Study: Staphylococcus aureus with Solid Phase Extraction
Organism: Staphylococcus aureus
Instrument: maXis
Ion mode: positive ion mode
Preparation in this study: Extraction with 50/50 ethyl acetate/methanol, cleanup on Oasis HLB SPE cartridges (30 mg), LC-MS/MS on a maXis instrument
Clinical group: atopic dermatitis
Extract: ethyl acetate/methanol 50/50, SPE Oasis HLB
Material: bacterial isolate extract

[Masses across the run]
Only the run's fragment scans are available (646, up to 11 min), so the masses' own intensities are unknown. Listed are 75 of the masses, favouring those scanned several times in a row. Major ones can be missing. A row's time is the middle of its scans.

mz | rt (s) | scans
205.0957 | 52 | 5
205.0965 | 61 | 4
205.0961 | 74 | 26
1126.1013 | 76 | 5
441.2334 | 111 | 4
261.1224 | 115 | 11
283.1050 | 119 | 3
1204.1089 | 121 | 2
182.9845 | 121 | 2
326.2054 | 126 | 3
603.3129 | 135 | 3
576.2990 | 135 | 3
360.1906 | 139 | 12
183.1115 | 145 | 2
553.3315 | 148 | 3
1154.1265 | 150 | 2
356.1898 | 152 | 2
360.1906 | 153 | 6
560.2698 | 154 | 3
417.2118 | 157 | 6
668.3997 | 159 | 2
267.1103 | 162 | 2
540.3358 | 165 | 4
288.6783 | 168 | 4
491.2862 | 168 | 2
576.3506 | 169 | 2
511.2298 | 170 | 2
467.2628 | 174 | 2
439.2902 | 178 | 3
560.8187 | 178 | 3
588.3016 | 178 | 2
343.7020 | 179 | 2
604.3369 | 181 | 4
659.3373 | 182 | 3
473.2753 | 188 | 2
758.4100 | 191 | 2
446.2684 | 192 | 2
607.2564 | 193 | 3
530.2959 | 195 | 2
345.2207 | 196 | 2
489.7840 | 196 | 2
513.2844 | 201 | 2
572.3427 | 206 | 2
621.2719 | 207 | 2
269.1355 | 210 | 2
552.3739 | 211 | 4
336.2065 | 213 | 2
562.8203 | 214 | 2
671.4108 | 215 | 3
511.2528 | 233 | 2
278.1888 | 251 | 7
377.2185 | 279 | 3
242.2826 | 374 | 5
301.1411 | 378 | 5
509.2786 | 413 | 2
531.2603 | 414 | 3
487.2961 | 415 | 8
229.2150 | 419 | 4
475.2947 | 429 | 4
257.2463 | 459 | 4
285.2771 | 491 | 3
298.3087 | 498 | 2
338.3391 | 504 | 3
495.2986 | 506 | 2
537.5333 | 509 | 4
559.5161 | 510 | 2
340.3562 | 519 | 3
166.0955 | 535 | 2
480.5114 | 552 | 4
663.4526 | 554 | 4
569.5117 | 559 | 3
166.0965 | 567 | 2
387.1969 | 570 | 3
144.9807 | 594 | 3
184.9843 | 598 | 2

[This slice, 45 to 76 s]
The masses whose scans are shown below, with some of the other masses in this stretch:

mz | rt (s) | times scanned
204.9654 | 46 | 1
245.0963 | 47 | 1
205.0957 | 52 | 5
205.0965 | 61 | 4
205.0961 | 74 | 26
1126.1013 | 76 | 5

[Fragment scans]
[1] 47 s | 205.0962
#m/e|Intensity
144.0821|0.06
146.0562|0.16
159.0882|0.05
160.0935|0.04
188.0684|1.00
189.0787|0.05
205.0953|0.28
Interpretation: [M+H]+ of C11H12N2O2, probably Tryptophan, NC(Cc1c[nH]c2ccccc12)C(=O)O. (p = 0.78).
Peaks: 205.0953 precursor; 188.0684 C11H10NO2+
Structure candidates for C11H12N2O2 [M+H]+, most likely first: Tryptophan, NC(Cc1c[nH]c2ccccc12)C(=O)O 0.78; not listed 0.22

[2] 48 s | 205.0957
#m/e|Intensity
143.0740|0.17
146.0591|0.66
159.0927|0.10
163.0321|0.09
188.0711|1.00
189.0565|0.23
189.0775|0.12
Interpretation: [M+H]+ of C11H12N2O2, probably Tryptophan, NC(Cc1c[nH]c2ccccc12)C(=O)O. (p = 0.81).
Peaks: 188.0711 C11H10NO2+; 159.0927 C10H11N2+ tryptophan immonium; 146.0591 C9H8NO+
Structure candidates for C11H12N2O2 [M+H]+, most likely first: Tryptophan, NC(Cc1c[nH]c2ccccc12)C(=O)O 0.81; not listed 0.19

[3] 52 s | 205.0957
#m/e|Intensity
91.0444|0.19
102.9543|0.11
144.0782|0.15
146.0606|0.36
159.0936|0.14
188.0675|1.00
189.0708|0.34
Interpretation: Tentative composition C11H13N2O2+. This scan alone may not settle the call.

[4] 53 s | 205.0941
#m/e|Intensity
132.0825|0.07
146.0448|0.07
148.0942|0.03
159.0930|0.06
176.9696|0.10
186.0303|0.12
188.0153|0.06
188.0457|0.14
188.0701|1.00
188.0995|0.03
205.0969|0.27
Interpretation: [M+H]+ of C11H12N2O2; best candidate, uncertain: Tryptophan, NC(Cc1c[nH]c2ccccc12)C(=O)O. This scan alone may not settle the call. (p = 0.64).
Peaks: 205.0969 precursor; 188.0701 C11H10NO2+
Structure candidates for C11H12N2O2 [M+H]+, most likely first: Tryptophan, NC(Cc1c[nH]c2ccccc12)C(=O)O 0.64; not listed 0.36

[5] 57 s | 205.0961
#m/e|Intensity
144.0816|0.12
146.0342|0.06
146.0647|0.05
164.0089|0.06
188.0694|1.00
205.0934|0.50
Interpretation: Formula candidates: C9H12F3N2+ 0.51; C11H13N2O2+ 0.47. The first would be C9H11F3N2 as [M+H]+. Losses from the precursor: NH3 to 188.0694.

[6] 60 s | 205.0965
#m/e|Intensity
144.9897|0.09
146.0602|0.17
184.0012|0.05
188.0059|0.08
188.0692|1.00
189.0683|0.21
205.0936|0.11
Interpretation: [M+H]+ of C11H12N2O2, probably Tryptophan, NC(Cc1c[nH]c2ccccc12)C(=O)O. (p = 0.77).
Peaks: 188.0692 C11H10NO2+; 146.0602 C9H8NO+
Structure candidates for C11H12N2O2 [M+H]+, most likely first: Tryptophan, NC(Cc1c[nH]c2ccccc12)C(=O)O 0.77; not listed 0.23

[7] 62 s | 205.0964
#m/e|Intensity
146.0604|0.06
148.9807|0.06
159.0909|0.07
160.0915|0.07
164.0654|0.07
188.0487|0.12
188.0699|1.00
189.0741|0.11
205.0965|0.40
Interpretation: [M+H]+ of C11H12N2O2, probably Tryptophan, NC(Cc1c[nH]c2ccccc12)C(=O)O. (p = 0.76).
Peaks: 205.0965 precursor; 188.0699 C11H10NO2+; 159.0909 C10H11N2+ tryptophan immonium; 146.0604 C9H8NO+
Structure candidates for C11H12N2O2 [M+H]+, most likely first: Tryptophan, NC(Cc1c[nH]c2ccccc12)C(=O)O 0.76; not listed 0.24

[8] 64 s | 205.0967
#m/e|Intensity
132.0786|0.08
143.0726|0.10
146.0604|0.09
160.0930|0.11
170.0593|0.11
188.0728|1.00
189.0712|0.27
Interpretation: Composition C11H13N2O2+; not identified further. This scan alone may not settle the call.

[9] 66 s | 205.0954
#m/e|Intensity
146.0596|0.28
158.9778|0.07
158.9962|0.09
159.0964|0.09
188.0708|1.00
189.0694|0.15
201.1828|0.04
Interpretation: [M+H]+ of C11H12N2O2, probably Tryptophan, NC(Cc1c[nH]c2ccccc12)C(=O)O. (p = 0.80).
Peaks: 188.0708 C11H10NO2+; 146.0596 C9H8NO+
Structure candidates for C11H12N2O2 [M+H]+, most likely first: Tryptophan, NC(Cc1c[nH]c2ccccc12)C(=O)O 0.80; not listed 0.20

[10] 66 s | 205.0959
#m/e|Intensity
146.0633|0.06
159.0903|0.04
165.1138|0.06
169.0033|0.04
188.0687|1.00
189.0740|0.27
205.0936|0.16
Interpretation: [M+H]+ of C11H12N2O2, probably Tryptophan, NC(Cc1c[nH]c2ccccc12)C(=O)O. (p = 0.78).
Peaks: 188.0687 C11H10NO2+; 159.0903 C10H11N2+ tryptophan immonium
Structure candidates for C11H12N2O2 [M+H]+, most likely first: Tryptophan, NC(Cc1c[nH]c2ccccc12)C(=O)O 0.78; not listed 0.22

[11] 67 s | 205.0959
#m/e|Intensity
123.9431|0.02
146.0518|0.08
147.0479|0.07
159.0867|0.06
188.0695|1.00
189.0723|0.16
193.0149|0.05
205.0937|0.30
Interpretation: C11H13N2O2+; most likely C11H12N2O2 as [M+H]+. No structure assigned. This scan alone may not settle the call. (p = 0.92).
Peaks: 188.0695 C11H10NO2+
Structure candidates for C11H12N2O2 [M+H]+, most likely first: 2-(1H-indol-3-ylmethylamino)acetic acid, O=C(O)CNCc1c[nH]c2ccccc12 0.12; Tryptophan, NC(Cc1c[nH]c2ccccc12)C(=O)O 0.12; Isotryptophan, NC(Cc1cc2ccccc2[nH]1)C(=O)O 0.07; not listed 0.69

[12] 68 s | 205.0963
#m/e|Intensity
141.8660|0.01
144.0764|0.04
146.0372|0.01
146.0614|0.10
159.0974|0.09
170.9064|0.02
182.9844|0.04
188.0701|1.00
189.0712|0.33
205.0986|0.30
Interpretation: [M+H]+ of C11H12N2O2; best candidate, uncertain: Tryptophan, NC(Cc1c[nH]c2ccccc12)C(=O)O. This scan alone may not settle the call. (p = 0.70).
Peaks: 205.0986 precursor; 188.0701 C11H10NO2+
Structure candidates for C11H12N2O2 [M+H]+, most likely first: Tryptophan, NC(Cc1c[nH]c2ccccc12)C(=O)O 0.70; 2-(1H-indol-3-ylmethylamino)acetic acid, O=C(O)CNCc1c[nH]c2ccccc12 0.04; not listed 0.26

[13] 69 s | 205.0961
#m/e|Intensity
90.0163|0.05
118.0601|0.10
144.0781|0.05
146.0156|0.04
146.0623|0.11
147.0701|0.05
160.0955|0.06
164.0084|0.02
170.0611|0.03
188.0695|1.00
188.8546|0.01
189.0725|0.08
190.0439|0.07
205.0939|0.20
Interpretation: [M+H]+ of C11H12N2O2, probably Tryptophan, NC(Cc1c[nH]c2ccccc12)C(=O)O. This scan alone may not settle the call. (p = 0.72).
Peaks: 188.0695 C11H10NO2+
Structure candidates for C11H12N2O2 [M+H]+, most likely first: Tryptophan, NC(Cc1c[nH]c2ccccc12)C(=O)O 0.72; not listed 0.28

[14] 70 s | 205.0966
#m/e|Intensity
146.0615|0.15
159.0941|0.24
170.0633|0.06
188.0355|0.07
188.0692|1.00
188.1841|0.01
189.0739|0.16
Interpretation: [M+H]+ of C11H12N2O2, probably Tryptophan, NC(Cc1c[nH]c2ccccc12)C(=O)O. (p = 0.79). Likely class: Indoles and derivatives. This scan alone may not settle the call.
Peaks: 188.0692 C11H10NO2+
Structure candidates for C11H12N2O2 [M+H]+, most likely first: Tryptophan, NC(Cc1c[nH]c2ccccc12)C(=O)O 0.79; not listed 0.21

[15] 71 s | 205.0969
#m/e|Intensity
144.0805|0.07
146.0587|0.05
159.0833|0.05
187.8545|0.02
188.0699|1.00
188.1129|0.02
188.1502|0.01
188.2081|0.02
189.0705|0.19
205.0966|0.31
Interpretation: [M+H]+ of C11H12N2O2, probably Tryptophan, NC(Cc1c[nH]c2ccccc12)C(=O)O. (p = 0.77). Likely class: Indoles and derivatives.
Peaks: 205.0966 precursor; 188.0699 C11H10NO2+; 146.0587 C9H8NO+; 144.0805 C10H10N+
Structure candidates for C11H12N2O2 [M+H]+, most likely first: Tryptophan, NC(Cc1c[nH]c2ccccc12)C(=O)O 0.77; not listed 0.23

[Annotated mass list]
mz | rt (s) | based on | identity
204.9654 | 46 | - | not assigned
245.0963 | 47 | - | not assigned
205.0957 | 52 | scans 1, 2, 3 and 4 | likely Tryptophan, C11H12N2O2 [M+H]+
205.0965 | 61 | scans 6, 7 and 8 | likely Tryptophan, C11H12N2O2 [M+H]+
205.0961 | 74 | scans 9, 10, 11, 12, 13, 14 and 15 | likely Tryptophan, C11H12N2O2 [M+H]+
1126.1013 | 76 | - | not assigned